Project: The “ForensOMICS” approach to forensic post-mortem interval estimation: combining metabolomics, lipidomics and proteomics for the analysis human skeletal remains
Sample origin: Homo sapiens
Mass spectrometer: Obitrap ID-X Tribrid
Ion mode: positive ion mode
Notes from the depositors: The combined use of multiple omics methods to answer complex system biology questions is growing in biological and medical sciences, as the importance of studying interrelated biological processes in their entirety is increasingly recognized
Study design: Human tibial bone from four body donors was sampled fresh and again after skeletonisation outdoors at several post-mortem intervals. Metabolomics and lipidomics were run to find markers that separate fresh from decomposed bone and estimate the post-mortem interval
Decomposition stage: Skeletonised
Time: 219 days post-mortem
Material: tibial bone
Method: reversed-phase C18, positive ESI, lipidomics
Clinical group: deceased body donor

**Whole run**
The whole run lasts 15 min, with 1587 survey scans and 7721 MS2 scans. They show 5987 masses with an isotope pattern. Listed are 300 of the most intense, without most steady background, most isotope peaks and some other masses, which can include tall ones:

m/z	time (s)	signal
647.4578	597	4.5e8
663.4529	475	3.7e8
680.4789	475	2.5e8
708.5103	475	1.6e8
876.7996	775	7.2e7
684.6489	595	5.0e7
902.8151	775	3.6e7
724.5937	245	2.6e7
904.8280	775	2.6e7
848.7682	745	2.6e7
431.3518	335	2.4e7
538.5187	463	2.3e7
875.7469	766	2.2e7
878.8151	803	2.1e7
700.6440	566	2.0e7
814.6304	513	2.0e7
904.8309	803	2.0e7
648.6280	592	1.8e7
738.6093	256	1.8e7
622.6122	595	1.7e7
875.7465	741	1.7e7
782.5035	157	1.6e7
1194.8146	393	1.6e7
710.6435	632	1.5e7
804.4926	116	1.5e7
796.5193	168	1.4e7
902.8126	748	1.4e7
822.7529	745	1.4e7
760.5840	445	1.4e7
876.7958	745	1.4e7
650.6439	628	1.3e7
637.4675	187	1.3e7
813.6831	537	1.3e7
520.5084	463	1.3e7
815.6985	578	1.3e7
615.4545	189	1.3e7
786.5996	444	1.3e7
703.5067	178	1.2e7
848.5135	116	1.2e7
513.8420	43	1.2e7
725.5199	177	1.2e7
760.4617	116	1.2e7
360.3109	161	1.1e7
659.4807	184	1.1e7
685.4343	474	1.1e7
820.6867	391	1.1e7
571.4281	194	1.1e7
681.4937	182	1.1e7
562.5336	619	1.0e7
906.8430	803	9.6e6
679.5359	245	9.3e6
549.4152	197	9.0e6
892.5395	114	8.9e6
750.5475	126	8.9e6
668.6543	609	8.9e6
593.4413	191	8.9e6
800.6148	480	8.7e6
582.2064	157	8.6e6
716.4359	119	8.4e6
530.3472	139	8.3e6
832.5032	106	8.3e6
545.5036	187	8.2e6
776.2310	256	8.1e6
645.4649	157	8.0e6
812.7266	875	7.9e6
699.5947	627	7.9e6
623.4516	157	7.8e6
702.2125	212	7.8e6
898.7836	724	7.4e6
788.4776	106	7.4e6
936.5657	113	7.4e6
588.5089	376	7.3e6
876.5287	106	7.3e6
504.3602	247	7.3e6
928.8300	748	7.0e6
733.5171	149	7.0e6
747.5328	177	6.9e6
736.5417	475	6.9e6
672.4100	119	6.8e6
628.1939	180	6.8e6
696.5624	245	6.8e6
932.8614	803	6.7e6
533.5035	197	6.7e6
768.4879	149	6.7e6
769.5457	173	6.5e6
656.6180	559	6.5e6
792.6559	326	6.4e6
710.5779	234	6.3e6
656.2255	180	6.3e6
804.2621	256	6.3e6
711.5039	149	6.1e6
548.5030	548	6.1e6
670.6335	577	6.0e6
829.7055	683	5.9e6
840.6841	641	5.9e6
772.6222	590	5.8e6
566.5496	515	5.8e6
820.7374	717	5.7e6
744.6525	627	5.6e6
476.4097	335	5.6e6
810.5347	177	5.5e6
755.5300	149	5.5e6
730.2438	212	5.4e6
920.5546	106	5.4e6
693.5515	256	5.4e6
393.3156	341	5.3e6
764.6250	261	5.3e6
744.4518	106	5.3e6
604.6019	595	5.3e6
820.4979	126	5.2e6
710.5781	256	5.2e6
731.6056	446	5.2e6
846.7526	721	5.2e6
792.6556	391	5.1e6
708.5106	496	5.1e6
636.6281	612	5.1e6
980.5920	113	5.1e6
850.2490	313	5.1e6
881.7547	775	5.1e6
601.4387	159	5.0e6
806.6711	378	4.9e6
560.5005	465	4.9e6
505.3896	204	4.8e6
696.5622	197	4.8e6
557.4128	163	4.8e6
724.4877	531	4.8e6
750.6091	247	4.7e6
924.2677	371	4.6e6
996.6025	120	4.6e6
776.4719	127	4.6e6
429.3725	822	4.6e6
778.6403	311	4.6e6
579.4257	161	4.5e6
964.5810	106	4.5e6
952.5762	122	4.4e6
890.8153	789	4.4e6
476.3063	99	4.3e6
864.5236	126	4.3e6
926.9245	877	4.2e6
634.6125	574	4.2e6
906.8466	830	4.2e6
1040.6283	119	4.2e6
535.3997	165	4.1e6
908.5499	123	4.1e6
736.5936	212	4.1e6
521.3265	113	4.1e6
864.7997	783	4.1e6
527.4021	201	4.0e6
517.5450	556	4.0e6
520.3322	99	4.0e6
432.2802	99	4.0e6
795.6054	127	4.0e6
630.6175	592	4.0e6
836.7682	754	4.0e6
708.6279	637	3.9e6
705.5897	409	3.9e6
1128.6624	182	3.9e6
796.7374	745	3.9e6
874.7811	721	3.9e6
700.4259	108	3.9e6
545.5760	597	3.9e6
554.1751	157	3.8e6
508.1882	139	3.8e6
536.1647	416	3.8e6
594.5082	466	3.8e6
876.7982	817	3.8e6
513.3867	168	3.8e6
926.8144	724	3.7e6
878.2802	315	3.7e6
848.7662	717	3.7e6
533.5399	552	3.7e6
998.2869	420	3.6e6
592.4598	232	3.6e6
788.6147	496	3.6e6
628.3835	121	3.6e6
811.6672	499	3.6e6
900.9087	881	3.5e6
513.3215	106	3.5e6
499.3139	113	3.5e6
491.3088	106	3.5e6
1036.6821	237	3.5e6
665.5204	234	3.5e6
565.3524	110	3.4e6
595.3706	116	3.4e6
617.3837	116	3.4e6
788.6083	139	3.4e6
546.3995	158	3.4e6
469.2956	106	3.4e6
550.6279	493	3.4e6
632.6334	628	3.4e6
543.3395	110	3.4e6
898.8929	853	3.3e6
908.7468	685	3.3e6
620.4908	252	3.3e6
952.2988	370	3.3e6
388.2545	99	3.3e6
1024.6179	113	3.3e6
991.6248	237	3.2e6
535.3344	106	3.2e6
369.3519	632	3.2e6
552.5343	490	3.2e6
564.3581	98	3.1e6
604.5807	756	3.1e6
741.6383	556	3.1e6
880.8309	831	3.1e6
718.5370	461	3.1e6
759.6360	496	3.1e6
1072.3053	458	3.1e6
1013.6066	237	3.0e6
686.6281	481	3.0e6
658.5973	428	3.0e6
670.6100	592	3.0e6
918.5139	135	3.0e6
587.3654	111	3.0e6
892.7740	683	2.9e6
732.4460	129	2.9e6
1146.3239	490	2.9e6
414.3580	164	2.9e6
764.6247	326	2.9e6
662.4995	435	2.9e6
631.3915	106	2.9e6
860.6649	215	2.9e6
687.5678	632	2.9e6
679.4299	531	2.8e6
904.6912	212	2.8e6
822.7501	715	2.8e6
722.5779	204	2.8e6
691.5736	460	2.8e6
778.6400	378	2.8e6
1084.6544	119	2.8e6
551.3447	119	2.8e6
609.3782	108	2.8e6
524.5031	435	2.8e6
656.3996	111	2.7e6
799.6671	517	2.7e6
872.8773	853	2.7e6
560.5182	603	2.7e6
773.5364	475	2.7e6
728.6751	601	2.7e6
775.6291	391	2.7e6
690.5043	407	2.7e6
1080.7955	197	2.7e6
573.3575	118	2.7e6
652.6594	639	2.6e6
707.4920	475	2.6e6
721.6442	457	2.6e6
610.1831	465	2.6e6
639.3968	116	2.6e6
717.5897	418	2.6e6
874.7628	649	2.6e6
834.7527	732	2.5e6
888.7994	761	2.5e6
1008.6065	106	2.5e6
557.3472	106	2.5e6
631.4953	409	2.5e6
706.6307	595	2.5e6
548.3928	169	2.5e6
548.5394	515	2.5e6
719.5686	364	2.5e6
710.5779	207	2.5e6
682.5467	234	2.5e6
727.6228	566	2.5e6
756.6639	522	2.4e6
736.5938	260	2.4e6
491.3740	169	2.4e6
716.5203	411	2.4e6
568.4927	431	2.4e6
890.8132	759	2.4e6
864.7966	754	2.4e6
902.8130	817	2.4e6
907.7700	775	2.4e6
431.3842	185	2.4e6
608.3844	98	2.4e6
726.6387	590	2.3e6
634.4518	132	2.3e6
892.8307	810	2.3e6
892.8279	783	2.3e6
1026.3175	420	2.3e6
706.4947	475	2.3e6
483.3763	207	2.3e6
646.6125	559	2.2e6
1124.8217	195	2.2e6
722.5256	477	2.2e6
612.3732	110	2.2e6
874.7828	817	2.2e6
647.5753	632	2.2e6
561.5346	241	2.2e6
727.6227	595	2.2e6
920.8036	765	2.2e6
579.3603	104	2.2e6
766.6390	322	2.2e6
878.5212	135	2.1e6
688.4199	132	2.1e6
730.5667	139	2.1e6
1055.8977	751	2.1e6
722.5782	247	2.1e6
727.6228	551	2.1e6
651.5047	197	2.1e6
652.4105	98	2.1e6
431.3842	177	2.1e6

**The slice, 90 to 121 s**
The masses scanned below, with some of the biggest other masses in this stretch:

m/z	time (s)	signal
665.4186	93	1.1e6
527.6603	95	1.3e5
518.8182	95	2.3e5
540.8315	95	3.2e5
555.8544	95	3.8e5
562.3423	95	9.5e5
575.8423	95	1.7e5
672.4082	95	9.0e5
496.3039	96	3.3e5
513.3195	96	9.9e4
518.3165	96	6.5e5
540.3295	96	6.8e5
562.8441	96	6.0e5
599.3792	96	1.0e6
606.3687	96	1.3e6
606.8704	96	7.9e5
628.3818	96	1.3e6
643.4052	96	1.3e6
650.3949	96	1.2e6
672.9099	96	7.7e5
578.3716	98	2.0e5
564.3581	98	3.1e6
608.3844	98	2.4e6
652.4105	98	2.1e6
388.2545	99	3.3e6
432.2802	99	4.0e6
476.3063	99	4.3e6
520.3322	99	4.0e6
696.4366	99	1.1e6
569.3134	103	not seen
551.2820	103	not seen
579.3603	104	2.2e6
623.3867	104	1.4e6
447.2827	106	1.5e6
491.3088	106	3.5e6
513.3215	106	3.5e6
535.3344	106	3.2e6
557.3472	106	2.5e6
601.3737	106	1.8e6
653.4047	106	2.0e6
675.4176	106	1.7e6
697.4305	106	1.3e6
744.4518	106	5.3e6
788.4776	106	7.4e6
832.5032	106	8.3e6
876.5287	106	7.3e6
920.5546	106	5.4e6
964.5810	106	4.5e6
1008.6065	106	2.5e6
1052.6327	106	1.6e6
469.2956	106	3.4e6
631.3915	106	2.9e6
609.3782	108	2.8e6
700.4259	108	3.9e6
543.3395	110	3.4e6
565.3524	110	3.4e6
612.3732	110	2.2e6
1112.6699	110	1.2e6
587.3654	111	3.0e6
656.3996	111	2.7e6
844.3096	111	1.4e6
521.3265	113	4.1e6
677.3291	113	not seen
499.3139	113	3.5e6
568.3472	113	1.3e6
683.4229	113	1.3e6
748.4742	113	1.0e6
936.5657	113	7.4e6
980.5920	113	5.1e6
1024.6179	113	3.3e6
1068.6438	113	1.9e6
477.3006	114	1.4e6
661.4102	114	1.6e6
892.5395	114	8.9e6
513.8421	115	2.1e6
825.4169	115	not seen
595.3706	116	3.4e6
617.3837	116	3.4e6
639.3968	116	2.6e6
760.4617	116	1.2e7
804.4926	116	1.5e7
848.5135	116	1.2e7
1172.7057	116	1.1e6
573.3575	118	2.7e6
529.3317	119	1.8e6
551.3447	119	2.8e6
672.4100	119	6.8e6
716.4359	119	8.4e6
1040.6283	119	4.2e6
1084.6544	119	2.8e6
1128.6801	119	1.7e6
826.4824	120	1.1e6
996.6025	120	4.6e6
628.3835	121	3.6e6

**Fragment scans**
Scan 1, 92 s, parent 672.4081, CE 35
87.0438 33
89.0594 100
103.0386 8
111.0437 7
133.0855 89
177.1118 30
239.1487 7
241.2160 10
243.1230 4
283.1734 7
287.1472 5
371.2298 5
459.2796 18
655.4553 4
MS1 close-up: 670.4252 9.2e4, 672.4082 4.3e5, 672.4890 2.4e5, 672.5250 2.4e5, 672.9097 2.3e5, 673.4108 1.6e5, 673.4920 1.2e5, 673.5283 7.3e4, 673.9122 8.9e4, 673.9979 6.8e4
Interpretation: Reads as multiply charged ion. Another ion of the same compound would help confirm this. Confidence 0.90. The spectrum may be mixed.

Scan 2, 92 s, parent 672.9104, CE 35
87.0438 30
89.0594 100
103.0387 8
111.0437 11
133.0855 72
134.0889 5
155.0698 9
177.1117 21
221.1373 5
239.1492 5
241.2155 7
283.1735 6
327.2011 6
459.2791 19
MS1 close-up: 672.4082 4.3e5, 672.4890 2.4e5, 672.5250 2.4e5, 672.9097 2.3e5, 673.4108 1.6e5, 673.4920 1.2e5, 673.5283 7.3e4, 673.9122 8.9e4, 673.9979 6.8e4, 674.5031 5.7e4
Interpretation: Fragments with one fitting formula: 155.0698 C8H11O3+, 111.0437 C6H7O2+, 103.0387 C4H7O3+, 89.0594 C4H9O2+, 87.0438 C4H7O2+. Often a marker: 89.0594 (polyethylene glycol unit); isomers are possible. Formula: undetermined. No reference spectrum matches. The spectrum may be mixed.

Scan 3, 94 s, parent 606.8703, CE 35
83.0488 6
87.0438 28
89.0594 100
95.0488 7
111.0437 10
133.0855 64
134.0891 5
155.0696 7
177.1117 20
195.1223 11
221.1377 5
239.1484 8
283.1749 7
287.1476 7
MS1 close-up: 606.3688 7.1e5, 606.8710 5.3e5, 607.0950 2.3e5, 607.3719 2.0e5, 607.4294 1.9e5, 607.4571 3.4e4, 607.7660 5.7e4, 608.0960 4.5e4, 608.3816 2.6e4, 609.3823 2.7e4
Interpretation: Fragments with one fitting formula: 155.0696 C8H11O3+, 111.0437 C6H7O2+, 95.0488 C6H7O+, 89.0594 C4H9O2+, 87.0438 C4H7O2+, 83.0488 C5H7O+. Often a marker: 89.0594 (polyethylene glycol unit); isomers are possible. Formula: undetermined. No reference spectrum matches. The spectrum may be mixed.

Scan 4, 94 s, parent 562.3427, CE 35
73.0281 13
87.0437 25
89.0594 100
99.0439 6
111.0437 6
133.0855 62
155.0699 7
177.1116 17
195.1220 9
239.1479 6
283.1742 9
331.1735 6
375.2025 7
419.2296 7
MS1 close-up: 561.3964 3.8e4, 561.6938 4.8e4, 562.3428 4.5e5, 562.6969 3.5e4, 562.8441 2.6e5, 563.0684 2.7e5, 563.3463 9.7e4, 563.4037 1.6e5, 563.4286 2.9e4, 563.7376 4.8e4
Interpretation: Reads as multiply charged ion. Another ion of the same compound would help confirm this. Confidence 0.90.

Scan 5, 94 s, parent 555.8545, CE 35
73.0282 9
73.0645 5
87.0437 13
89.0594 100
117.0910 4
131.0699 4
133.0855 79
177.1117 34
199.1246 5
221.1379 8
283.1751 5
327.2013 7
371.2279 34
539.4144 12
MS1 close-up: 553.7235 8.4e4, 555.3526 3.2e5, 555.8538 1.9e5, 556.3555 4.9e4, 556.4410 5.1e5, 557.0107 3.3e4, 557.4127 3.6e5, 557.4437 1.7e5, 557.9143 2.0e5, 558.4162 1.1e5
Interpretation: Fragments with one fitting formula: 89.0594 C4H9O2+, 87.0437 C4H7O2+, 73.0282 C3H5O2+. Often a marker: 89.0594 (polyethylene glycol unit); isomers are possible. Formula: undetermined. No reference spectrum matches. The spectrum may be mixed.

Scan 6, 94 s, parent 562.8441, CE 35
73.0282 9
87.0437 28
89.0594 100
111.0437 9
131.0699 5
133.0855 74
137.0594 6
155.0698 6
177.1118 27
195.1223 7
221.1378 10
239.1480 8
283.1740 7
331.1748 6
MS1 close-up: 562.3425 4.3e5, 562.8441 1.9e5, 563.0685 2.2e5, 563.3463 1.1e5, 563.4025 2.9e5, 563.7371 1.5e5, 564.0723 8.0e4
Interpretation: Fragments with one fitting formula: 155.0698 C8H11O3+, 131.0699 C6H11O3+, 111.0437 C6H7O2+, 89.0594 C4H9O2+, 87.0437 C4H7O2+, 73.0282 C3H5O2+. Often a marker: 89.0594 (polyethylene glycol unit); isomers are possible. Formula: undetermined. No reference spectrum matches. The spectrum may be mixed.

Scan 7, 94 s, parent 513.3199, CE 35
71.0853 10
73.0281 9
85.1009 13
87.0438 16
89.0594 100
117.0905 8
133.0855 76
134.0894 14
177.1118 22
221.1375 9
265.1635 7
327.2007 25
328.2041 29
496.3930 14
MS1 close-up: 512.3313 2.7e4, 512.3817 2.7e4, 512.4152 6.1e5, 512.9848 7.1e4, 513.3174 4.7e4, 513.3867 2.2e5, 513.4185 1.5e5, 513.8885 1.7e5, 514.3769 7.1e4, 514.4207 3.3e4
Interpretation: Fragments with one fitting formula: 117.0905 C6H13O2+, 89.0594 C4H9O2+, 87.0438 C4H7O2+, 85.1009 C6H13+, 73.0281 C3H5O2+, 71.0853 C5H11+. Often a marker: 89.0594 (polyethylene glycol unit); isomers are possible. Formula: undetermined. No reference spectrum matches. The spectrum may be mixed.

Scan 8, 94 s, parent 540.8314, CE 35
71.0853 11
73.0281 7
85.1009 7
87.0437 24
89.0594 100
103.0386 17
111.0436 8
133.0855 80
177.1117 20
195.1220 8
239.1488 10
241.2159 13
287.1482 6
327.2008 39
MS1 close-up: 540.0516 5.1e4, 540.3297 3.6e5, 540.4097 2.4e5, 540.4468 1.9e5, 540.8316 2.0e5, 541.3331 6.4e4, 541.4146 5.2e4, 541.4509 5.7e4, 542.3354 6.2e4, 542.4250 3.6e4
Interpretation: Fragments with one fitting formula: 111.0436 C6H7O2+, 103.0386 C4H7O3+, 89.0594 C4H9O2+, 87.0437 C4H7O2+, 85.1009 C6H13+, 73.0281 C3H5O2+, 71.0853 C5H11+. Often a marker: 89.0594 (polyethylene glycol unit); isomers are possible. Formula: undetermined. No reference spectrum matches. The spectrum may be mixed.

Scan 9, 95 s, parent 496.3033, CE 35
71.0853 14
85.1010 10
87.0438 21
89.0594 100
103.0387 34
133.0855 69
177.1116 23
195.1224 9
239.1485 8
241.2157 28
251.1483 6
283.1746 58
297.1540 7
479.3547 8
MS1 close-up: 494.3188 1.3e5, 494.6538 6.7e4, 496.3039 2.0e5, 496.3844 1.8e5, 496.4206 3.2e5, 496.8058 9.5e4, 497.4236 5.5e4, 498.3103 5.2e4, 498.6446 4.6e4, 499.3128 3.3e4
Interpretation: Ion formula probably C25H47KNO6+. Another ion of the same compound would help confirm this. Confidence 0.67. The spectrum may be mixed.
Peak assignments: 71.0853 = C5H11+ | 85.1010 = C6H13+ | 87.0438 = C4H7O2+ | 103.0387 = C4H7O3+ | 195.1224 = C8H19O5+ | 239.1485 = C10H23O6+ | 241.2157 = C15H29O2+ | 251.1483 = C11H23O6+

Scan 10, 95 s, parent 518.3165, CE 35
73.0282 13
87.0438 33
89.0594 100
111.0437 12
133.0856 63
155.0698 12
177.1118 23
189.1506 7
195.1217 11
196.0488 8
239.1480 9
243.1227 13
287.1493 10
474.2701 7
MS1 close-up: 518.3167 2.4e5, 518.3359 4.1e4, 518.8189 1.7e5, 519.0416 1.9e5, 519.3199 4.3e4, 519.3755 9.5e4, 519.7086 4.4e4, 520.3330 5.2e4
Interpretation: Ion C22H48NO12+, likely [M+NH4]+ of C22H44O12; structure open. This scan alone may not settle the call. Confidence 0.80.
Structure candidates, most likely first: COC(=O)CCOCCOCCOCCOCCOCCOCCOCCOCCOCCO as [M+NH4]+: 17% | NOCCOCCOCCOCCOCCOCCOCCOCCOCCOCCOCCO as [M+H]+: 16% | not listed: 67%
Peak assignments: 73.0282 = C3H5O2+ | 87.0438 = C4H7O2+ | 89.0594 = C4H9O2+ | 111.0437 = C6H7O2+ | 155.0698 = C8H11O3+ | 177.1118 = C8H17O4+ | 195.1217 = C8H19O5+ | 239.1480 = C10H23O6+ | 243.1227 = C12H19O5+

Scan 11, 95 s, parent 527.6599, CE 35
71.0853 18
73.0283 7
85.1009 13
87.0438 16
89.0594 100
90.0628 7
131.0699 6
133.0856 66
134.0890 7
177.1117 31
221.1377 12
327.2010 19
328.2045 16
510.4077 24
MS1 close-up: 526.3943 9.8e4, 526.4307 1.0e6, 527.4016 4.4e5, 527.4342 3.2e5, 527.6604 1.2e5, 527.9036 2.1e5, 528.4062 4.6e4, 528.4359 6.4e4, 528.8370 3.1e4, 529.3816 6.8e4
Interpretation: Fragments with one fitting formula: 131.0699 C6H11O3+, 89.0594 C4H9O2+, 87.0438 C4H7O2+, 85.1009 C6H13+, 73.0283 C3H5O2+, 71.0853 C5H11+. Often a marker: 89.0594 (polyethylene glycol unit); isomers are possible. Formula: undetermined. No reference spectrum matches. The spectrum may be mixed.

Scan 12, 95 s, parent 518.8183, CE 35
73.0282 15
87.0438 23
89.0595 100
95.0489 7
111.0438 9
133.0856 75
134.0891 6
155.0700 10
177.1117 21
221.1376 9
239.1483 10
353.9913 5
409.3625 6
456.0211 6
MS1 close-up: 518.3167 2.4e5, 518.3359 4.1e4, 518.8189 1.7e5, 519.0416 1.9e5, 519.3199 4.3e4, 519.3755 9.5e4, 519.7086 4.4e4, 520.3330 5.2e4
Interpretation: Fragments with one fitting formula: 155.0700 C8H11O3+, 111.0438 C6H7O2+, 95.0489 C6H7O+, 89.0595 C4H9O2+, 87.0438 C4H7O2+, 73.0282 C3H5O2+. Often a marker: 89.0595 (polyethylene glycol unit); isomers are possible. Formula: undetermined. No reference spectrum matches. The spectrum may be mixed.

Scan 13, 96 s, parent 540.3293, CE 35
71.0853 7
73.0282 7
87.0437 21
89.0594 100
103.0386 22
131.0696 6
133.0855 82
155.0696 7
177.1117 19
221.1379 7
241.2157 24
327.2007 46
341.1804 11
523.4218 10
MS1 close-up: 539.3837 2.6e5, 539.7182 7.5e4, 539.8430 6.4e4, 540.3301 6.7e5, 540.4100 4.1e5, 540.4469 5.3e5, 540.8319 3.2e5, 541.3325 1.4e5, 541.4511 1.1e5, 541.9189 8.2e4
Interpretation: Tentative formulas, best first: C25H51NO9P+ 0.83. Top candidate: [M+H]+ of C25H50NO9P. If C25H51NO9P+: fragment formulas: 241.2157 C15H29O2+, 221.1379 C10H21O5+, 177.1117 C8H17O4+, 155.0696 C8H11O3+, 131.0696 C6H11O3+, 103.0386 C4H7O3+, 89.0594 C4H9O2+, 87.0437 C4H7O2+, 73.0282 C3H5O2+, 71.0853 C5H11+. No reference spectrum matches. The spectrum may be mixed.

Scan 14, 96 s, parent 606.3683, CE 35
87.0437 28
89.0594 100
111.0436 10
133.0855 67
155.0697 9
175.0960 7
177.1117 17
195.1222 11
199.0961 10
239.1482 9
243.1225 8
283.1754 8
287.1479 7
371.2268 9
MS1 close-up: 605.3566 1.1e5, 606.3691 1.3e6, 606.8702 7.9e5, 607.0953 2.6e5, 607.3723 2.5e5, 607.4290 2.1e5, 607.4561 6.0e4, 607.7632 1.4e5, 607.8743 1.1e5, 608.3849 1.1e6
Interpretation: Reads as multiply charged ion. Another ion of the same compound would help confirm this. Confidence 0.90.

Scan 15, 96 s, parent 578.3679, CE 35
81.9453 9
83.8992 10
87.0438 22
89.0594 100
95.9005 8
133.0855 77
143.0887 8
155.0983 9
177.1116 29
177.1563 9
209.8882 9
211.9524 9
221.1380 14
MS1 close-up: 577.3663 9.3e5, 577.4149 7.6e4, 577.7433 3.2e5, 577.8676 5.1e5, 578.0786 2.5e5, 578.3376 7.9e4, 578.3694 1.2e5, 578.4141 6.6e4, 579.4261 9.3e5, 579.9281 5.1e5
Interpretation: Fragments with one fitting formula: 89.0594 C4H9O2+, 87.0438 C4H7O2+. Often a marker: 89.0594 (polyethylene glycol unit); isomers are possible. Tentative formulas, best first: C32H52NO8+ 0.48. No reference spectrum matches. The spectrum may be mixed.

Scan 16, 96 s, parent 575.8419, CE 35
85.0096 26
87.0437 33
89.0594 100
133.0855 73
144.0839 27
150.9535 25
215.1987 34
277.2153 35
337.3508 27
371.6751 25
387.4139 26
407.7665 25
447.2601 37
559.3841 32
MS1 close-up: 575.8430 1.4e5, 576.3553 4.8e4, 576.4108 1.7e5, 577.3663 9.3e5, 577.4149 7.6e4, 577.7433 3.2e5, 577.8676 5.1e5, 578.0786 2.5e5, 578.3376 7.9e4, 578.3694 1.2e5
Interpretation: Fragments with one fitting formula: 89.0594 C4H9O2+, 87.0437 C4H7O2+. Often a marker: 89.0594 (polyethylene glycol unit); isomers are possible. Formula: undetermined. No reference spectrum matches. The spectrum may be mixed.

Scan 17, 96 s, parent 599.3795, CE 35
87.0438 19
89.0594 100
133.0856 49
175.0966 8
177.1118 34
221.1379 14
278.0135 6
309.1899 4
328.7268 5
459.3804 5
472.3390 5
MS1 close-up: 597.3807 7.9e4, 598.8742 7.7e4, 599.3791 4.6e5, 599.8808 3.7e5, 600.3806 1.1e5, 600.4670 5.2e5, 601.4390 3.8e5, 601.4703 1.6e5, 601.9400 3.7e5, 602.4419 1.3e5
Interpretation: Reads as multiply charged ion. Another ion of the same compound would help confirm this. Confidence 0.90.

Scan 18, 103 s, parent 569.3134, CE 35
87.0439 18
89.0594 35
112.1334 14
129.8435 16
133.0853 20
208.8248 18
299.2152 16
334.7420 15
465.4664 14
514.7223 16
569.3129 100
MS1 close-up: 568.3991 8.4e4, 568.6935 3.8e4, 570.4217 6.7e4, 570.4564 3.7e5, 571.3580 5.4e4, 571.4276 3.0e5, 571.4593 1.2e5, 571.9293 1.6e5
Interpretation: [M+Na]+ of C24H50O13, probably dodecaethylene glycol, OCCOCCOCCOCCOCCOCCOCCOCCOCCOCCOCCOCCO.

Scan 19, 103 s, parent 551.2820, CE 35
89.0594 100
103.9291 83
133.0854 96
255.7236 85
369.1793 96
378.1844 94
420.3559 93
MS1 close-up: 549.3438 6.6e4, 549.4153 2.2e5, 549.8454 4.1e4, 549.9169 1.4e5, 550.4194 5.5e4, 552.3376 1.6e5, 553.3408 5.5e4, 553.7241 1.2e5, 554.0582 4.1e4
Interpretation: Ion formula probably C24H48KO11+. Another ion of the same compound would help confirm this.

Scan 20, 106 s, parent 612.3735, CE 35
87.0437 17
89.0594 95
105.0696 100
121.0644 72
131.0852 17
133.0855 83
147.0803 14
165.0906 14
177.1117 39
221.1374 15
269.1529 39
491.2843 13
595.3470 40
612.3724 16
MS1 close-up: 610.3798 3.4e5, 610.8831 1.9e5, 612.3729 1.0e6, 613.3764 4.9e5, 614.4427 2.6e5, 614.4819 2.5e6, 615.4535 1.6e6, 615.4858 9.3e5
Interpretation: Ion C32H54NO10+, likely [M+NH4]+ of C32H50O10; structure open. Confidence 0.90.
Structure candidates for C32H50O10 [M+NH4]+, most likely first: CC(c1ccccc1)c1ccc(OCCOCCOCCOCCOCCOCCOCCOCCOCCO)cc1 (in silico): 9% | OCCOCCOCCOCCOCCOCCOCCOCCOCCOc1ccccc1CCc1ccccc1 (in silico): 3% | not listed: 88%
Peak assignments: 87.0437 = C4H7O2+ | 89.0594 = C4H9O2+ | 105.0696 = C8H9+ | 121.0644 = C8H9O+ | 131.0852 = C10H11+ | 147.0803 = C10H11O+ | 165.0906 = C10H13O2+ | 177.1117 = C8H17O4+ | 221.1374 = C10H21O5+ | 269.1529 = C18H21O2+ | 491.2843 = C24H43O10+ | 595.3470 = C32H51O10+ (loss of NH3) | 612.3724 = precursor

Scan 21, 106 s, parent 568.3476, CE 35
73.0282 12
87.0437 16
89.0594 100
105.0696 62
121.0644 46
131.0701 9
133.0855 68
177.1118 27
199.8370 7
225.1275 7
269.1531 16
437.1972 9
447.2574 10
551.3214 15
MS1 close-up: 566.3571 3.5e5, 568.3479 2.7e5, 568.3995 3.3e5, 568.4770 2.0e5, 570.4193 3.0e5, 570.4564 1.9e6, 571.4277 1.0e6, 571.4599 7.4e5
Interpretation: Ion C30H50NO9+, likely [M+NH4]+ of C30H46O9; structure open. Confidence 0.92.
Structure candidates for C30H46O9 [M+NH4]+, most likely first: CC(c1ccccc1)c1ccc(OCCOCCOCCOCCOCCOCCOCCOCCO)cc1 (in silico): 17% | not listed: 83%
Peak assignments: 73.0282 = C3H5O2+ | 87.0437 = C4H7O2+ | 89.0594 = C4H9O2+ | 105.0696 = C8H9+ | 121.0644 = C8H9O+ | 131.0701 = C6H11O3+ | 177.1118 = C8H17O4+ | 225.1275 = C16H17O+ | 269.1531 = C18H21O2+ | 447.2574 = C22H39O9+ | 551.3214 = C30H47O9+ (loss of NH3)

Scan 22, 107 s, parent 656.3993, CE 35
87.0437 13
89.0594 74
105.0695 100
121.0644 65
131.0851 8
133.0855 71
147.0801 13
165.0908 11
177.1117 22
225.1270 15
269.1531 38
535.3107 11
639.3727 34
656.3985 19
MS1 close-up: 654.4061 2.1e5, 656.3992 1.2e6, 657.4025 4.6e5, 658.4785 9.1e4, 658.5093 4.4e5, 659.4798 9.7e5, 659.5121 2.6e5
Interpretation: Ion C34H58NO11+, likely [M+NH4]+ of C34H54O11; structure open. Confidence 0.97.
Structure candidates for C34H54O11 [M+NH4]+, most likely first: CC(c1ccccc1)c1ccc(OCCOCCOCCOCCOCCOCCOCCOCCOCCOCCO)cc1 (in silico): 8% | CC(c1ccccc1)c1ccccc1OCCOCCOCCOCCOCCOCCOCCOCCOCCOCCO (in silico): 3% | not listed: 89%
Peak assignments: 87.0437 = C4H7O2+ | 89.0594 = C4H9O2+ | 105.0695 = C8H9+ | 121.0644 = C8H9O+ | 131.0851 = C10H11+ | 147.0801 = C10H11O+ | 165.0908 = C10H13O2+ | 177.1117 = C8H17O4+ | 225.1270 = C16H17O+ | 269.1531 = C18H21O2+ | 535.3107 = C26H47O11+ | 639.3727 = C34H55O11+ (loss of NH3) | 656.3985 = precursor

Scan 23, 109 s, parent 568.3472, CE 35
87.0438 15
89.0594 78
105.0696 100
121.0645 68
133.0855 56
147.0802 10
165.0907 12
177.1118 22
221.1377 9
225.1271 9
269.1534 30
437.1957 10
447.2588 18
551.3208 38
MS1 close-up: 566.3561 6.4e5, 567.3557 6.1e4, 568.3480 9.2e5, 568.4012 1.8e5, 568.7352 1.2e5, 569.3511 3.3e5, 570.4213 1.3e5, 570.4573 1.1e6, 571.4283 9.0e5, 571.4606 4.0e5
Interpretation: Ion C30H50NO9+, likely [M+NH4]+ of C30H46O9; structure open. Confidence 0.88.
Structure candidates for C30H46O9 [M+NH4]+, most likely first: CC(c1ccccc1)c1ccc(OCCOCCOCCOCCOCCOCCOCCOCCO)cc1 (in silico): 10% | not listed: 90%
Peak assignments: 87.0438 = C4H7O2+ | 89.0594 = C4H9O2+ | 105.0696 = C8H9+ | 121.0645 = C8H9O+ | 147.0802 = C10H11O+ | 165.0907 = C10H13O2+ | 177.1118 = C8H17O4+ | 221.1377 = C10H21O5+ | 225.1271 = C16H17O+ | 269.1534 = C18H21O2+ | 447.2588 = C22H39O9+ | 551.3208 = C30H47O9+ (loss of NH3)

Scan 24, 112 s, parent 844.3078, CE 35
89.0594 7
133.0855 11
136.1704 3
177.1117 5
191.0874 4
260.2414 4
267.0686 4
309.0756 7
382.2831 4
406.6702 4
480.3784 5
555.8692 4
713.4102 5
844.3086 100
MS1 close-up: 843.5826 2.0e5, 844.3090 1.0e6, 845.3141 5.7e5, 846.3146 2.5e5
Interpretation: Fragments with one fitting formula: 89.0594 C4H9O2+. Often a marker: 89.0594 (polyethylene glycol unit); isomers are possible. Formula: undetermined. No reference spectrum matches.

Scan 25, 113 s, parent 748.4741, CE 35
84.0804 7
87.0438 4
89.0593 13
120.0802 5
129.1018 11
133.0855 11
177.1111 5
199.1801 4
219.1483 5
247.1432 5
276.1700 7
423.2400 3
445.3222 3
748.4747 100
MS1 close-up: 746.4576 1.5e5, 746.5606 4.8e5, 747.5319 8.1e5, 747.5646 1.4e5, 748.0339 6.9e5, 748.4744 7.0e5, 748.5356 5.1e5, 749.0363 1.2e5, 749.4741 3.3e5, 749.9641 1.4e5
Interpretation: Ion formula probably C38H71NO11P+. This spectrum alone may not be enough to confirm it. The spectrum may be mixed.

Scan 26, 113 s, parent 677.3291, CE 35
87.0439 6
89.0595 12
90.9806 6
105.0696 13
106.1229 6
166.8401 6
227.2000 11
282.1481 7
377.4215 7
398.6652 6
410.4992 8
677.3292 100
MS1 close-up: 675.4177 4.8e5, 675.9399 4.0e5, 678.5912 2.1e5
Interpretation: Ion formula C34H54KO11+; adduct and structure open. Another ion of the same compound would help confirm this.

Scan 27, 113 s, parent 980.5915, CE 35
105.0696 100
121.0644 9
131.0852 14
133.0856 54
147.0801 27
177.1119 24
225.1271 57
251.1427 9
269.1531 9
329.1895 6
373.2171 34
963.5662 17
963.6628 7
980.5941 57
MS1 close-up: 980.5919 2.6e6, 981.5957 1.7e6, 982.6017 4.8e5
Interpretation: Ion formula probably C47H91KNO17+. Another ion of the same compound would help confirm this. Confidence 0.60.
Peak assignments: 105.0696 = C8H9+ | 121.0644 = C8H9O+ | 131.0852 = C10H11+ | 147.0801 = C10H11O+ | 177.1119 = C8H17O4+ | 225.1271 = C16H17O+ | 251.1427 = C18H19O+ | 269.1531 = C18H21O2+ | 329.1895 = C24H25O+ | 373.2171 = C24H32KN+• | 963.5662 = C47H88KO17+ (loss of NH3) | 980.5941 = precursor

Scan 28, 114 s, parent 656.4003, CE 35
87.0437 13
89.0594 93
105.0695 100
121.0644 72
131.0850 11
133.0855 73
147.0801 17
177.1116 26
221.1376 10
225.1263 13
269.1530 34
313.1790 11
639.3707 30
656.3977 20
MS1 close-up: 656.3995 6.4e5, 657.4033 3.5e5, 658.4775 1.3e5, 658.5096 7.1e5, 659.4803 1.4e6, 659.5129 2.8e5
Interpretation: Ion C34H58NO11+, likely [M+NH4]+ of C34H54O11; structure open. Confidence 0.96.
Structure candidates for C34H54O11 [M+NH4]+, most likely first: CC(c1ccccc1)c1ccc(OCCOCCOCCOCCOCCOCCOCCOCCOCCOCCO)cc1 (in silico): 8% | CC(c1ccccc1)c1ccccc1OCCOCCOCCOCCOCCOCCOCCOCCOCCOCCO (in silico): 3% | not listed: 89%
Peak assignments: 87.0437 = C4H7O2+ | 89.0594 = C4H9O2+ | 105.0695 = C8H9+ | 121.0644 = C8H9O+ | 131.0850 = C10H11+ | 147.0801 = C10H11O+ | 177.1116 = C8H17O4+ | 221.1376 = C10H21O5+ | 225.1263 = C16H17O+ | 269.1530 = C18H21O2+ | 313.1790 = C20H25O3+ | 639.3707 = C34H55O11+ (loss of NH3) | 656.3977 = precursor

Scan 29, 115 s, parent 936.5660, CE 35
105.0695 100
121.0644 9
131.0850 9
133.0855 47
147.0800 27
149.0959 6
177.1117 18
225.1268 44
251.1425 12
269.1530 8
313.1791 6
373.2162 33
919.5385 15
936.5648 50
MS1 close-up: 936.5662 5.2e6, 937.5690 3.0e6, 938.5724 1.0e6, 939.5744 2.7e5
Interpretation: Losses from the precursor: NH3 to 919.5385. Fragments with one fitting formula: 149.0959 C10H13O+, 131.0850 C10H11+, 121.0644 C8H9O+, 105.0695 C8H9+. Formula: undetermined. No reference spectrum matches.

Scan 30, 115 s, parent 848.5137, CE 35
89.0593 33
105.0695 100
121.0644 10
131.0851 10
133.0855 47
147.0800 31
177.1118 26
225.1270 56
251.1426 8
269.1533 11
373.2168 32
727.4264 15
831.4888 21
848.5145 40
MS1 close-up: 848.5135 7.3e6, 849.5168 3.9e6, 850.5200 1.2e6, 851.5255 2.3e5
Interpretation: Ion formula probably C46H74NO13+. Confidence 0.56.
Peak assignments: 105.0695 = C8H9+ | 121.0644 = C8H9O+ | 131.0851 = C10H11+ | 147.0800 = C10H11O+ | 225.1270 = C16H17O+ | 251.1426 = C18H19O+ | 269.1533 = C18H21O2+ | 831.4888 = C46H71O13+ (loss of NH3) | 848.5145 = precursor

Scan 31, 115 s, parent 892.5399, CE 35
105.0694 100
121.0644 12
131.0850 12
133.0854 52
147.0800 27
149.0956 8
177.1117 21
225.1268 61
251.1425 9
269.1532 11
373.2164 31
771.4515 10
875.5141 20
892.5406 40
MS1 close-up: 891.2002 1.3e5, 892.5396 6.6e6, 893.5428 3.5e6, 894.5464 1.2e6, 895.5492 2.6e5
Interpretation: Ion formula probably C48H78NO14+. Confidence 0.59.
Structure candidates for C48H74O14 [M+NH4]+, most likely first: CC(c1ccccc1)c1ccc(OCCOCCOCCOCCOCCOCCOCCOCCOCCOCCOCCOCCOCCO)c(C(C)c2ccccc2)c1: 23% | not listed: 77%
Peak assignments: 105.0694 = C8H9+ | 121.0644 = C8H9O+ | 131.0850 = C10H11+ | 147.0800 = C10H11O+ | 149.0956 = C10H13O+ | 225.1268 = C16H17O+ | 251.1425 = C18H19O+ | 269.1532 = C18H21O2+ | 373.2164 = C26H29O2+ | 771.4515 = C40H67O14+ | 875.5141 = C48H75O14+ (loss of NH3) | 892.5406 = precursor

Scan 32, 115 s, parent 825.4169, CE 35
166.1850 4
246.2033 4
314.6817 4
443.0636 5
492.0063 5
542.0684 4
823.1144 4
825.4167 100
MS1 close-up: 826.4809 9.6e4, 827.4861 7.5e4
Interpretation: Ion formula probably C44H66KO12+. Another ion of the same compound would help confirm this.

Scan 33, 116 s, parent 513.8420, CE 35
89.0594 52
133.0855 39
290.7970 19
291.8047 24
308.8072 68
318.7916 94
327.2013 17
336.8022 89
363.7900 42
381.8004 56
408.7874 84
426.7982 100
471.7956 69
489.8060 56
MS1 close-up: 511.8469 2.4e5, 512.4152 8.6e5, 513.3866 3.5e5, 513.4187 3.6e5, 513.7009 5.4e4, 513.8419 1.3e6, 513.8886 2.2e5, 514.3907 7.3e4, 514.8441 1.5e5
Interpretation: Reads as inorganic or metal-containing ion. Confidence 0.65.

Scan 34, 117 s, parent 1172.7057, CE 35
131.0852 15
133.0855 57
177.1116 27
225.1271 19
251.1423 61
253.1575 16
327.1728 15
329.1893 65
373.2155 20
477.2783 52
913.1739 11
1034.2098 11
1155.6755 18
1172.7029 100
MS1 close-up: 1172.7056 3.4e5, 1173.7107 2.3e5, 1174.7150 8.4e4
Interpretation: Losses from the precursor: NH3 to 1155.6755. Fragments with one fitting formula: 131.0852 C10H11+. Formula: undetermined. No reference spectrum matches.

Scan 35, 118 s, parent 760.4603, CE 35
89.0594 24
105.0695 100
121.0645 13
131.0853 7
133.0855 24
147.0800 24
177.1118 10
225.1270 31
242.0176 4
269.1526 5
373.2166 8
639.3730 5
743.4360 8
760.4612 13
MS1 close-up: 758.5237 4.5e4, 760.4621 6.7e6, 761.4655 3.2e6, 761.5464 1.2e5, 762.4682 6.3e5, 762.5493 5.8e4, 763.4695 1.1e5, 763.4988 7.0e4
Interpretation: Fragments with one fitting formula: 131.0853 C10H11+, 121.0645 C8H9O+, 105.0695 C8H9+, 89.0594 C4H9O2+. Often a marker: 89.0594 (polyethylene glycol unit); isomers are possible. Formula: undetermined. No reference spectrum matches.

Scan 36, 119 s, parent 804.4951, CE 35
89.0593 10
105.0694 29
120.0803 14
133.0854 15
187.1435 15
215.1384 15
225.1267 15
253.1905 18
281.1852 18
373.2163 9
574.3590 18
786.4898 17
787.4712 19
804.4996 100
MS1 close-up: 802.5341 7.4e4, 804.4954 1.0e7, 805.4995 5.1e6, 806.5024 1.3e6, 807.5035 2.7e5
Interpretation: Fragments with one fitting formula: 120.0803 C8H10N+, 105.0694 C8H9+, 89.0593 C4H9O2+. Often a marker: 120.0803 (phenylalanine immonium), 89.0593 (polyethylene glycol unit); isomers are possible. Formula: undetermined. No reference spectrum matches.

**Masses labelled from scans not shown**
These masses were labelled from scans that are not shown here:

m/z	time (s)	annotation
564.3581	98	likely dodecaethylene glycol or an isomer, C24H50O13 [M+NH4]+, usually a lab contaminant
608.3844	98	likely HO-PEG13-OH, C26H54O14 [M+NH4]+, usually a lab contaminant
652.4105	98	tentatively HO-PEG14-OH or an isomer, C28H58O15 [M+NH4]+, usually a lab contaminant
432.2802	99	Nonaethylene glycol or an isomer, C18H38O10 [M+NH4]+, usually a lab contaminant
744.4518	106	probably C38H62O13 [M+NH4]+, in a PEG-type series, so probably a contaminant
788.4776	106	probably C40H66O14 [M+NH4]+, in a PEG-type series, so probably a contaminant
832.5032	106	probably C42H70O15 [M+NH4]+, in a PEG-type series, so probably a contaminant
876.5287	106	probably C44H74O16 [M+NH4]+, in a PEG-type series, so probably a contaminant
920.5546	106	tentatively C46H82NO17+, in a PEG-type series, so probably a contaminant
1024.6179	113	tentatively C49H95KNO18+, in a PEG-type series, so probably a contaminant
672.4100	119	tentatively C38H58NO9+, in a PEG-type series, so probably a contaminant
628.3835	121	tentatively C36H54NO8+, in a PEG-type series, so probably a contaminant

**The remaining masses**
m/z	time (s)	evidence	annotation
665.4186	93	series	likely a PEG-type polymer or detergent, in a series with steps of C2H4O
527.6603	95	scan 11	unlabelled
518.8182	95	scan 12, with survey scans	probably an isotope peak of 518.3165
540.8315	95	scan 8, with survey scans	probably an isotope peak of 540.3295
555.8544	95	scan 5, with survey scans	probably an isotope peak of 555.3526
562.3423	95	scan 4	probably a multiply charged ion, in a PEG-type series, so probably a contaminant
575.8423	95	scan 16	unlabelled
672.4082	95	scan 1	probably a multiply charged ion, in a PEG-type series, so probably a contaminant
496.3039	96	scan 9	tentatively C25H47KNO6+ (the spectrum may be mixed)
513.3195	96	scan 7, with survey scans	probably an isotope peak of 512.9850
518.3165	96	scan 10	probably C22H44O12 [M+NH4]+, in a PEG-type series, so probably a contaminant
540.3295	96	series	likely a PEG-type polymer or detergent, in a series with steps of C2H4O
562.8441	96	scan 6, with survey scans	probably an isotope peak of 562.3423
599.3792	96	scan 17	probably a multiply charged ion, in a PEG-type series, so probably a contaminant
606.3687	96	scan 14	probably a multiply charged ion, in a PEG-type series, so probably a contaminant
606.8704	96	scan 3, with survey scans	probably an isotope peak of 606.3687
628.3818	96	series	likely a PEG-type polymer or detergent, in a series with steps of C2H4O
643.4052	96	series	likely a PEG-type polymer or detergent, in a series with steps of C2H4O
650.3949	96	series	likely a PEG-type polymer or detergent, in a series with steps of C2H4O
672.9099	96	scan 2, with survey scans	probably an isotope peak of 672.4082
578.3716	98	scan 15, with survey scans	probably an isotope peak of 577.3661
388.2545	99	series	likely a PEG-type polymer or detergent, in a series with steps of C2H4O
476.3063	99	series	likely a PEG-type polymer or detergent, in a series with steps of C2H4O
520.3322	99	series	likely a PEG-type polymer or detergent, in a series with steps of C2H4O
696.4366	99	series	likely a PEG-type polymer or detergent, in a series with steps of C2H4O
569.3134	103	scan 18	likely dodecaethylene glycol, C24H50O13 [M+Na]+, usually a lab contaminant (not in the survey scan, so doubtful)
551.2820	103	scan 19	tentatively C24H48KO11+ (not in the survey scan, so doubtful)
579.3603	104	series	likely a PEG-type polymer or detergent, in a series with steps of C2H4O
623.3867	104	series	likely a PEG-type polymer or detergent, in a series with steps of C2H4O
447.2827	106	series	likely a PEG-type polymer or detergent, in a series with steps of C2H4O
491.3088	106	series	likely a PEG-type polymer or detergent, in a series with steps of C2H4O
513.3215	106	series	likely a PEG-type polymer or detergent, in a series with steps of C2H4O
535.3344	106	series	likely a PEG-type polymer or detergent, in a series with steps of C2H4O
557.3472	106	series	likely a PEG-type polymer or detergent, in a series with steps of C2H4O
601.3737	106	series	likely a PEG-type polymer or detergent, in a series with steps of C2H4O
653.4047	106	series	likely a PEG-type polymer or detergent, in a series with steps of C2H4O
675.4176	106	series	likely a PEG-type polymer or detergent, in a series with steps of C2H4O
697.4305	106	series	likely a PEG-type polymer or detergent, in a series with steps of C2H4O
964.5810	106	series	likely a PEG-type polymer or detergent, in a series with steps of C2H4O
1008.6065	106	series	likely a PEG-type polymer or detergent, in a series with steps of C2H4O
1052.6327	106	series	likely a PEG-type polymer or detergent, in a series with steps of C2H4O
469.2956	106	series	likely a PEG-type polymer or detergent, in a series with steps of C2H4O
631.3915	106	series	likely a PEG-type polymer or detergent, in a series with steps of C2H4O
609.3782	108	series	likely a PEG-type polymer or detergent, in a series with steps of C2H4O
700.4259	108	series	likely a PEG-type polymer or detergent, in a series with steps of C2H4O
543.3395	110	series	likely a PEG-type polymer or detergent, in a series with steps of C2H4O
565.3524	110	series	likely a PEG-type polymer or detergent, in a series with steps of C2H4O
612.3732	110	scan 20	probably C32H50O10 [M+NH4]+, in a PEG-type series, so probably a contaminant
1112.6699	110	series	likely a PEG-type polymer or detergent, in a series with steps of C2H4O
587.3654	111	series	likely a PEG-type polymer or detergent, in a series with steps of C2H4O
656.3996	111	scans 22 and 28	probably C34H54O11 [M+NH4]+, in a PEG-type series, so probably a contaminant
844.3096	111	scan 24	unlabelled
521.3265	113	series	likely a PEG-type polymer or detergent, in a series with steps of C2H4O
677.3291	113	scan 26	probably C34H54KO11+ (not in the survey scan, so doubtful)
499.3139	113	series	likely a PEG-type polymer or detergent, in a series with steps of C2H4O
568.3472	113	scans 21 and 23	probably C30H46O9 [M+NH4]+, in a PEG-type series, so probably a contaminant
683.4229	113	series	likely a PEG-type polymer or detergent, in a series with steps of C2H4O
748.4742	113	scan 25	tentatively C38H71NO11P+ (the spectrum may be mixed)
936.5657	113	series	likely a PEG-type polymer or detergent, in a series with steps of C2H4O
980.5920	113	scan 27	tentatively C47H91KNO17+, in a PEG-type series, so probably a contaminant
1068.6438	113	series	likely a PEG-type polymer or detergent, in a series with steps of C2H4O
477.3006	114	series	likely a PEG-type polymer or detergent, in a series with steps of C2H4O
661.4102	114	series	likely a PEG-type polymer or detergent, in a series with steps of C2H4O
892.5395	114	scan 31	tentatively C48H78NO14+, in a PEG-type series, so probably a contaminant
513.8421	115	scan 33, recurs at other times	probably an inorganic or metal-containing ion (perhaps background, or a peak's tail)
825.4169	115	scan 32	tentatively C44H66KO12+ (not in the survey scan, so doubtful)
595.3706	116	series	likely a PEG-type polymer or detergent, in a series with steps of C2H4O
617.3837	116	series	likely a PEG-type polymer or detergent, in a series with steps of C2H4O
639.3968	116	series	likely a PEG-type polymer or detergent, in a series with steps of C2H4O
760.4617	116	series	likely a PEG-type polymer or detergent, in a series with steps of C2H4O
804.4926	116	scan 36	unlabelled
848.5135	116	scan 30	tentatively C46H74NO13+, in a PEG-type series, so probably a contaminant
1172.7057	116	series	likely a PEG-type polymer or detergent, in a series with steps of C2H4O
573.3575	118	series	likely a PEG-type polymer or detergent, in a series with steps of C2H4O
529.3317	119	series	likely a PEG-type polymer or detergent, in a series with steps of C2H4O
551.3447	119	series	likely a PEG-type polymer or detergent, in a series with steps of C2H4O
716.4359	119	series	likely a PEG-type polymer or detergent, in a series with steps of C2H4O
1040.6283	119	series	likely a PEG-type polymer or detergent, in a series with steps of C2H4O
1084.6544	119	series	likely a PEG-type polymer or detergent, in a series with steps of C2H4O
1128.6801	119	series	likely a PEG-type polymer or detergent, in a series with steps of C2H4O
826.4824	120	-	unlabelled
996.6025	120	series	likely a PEG-type polymer or detergent, in a series with steps of C2H4O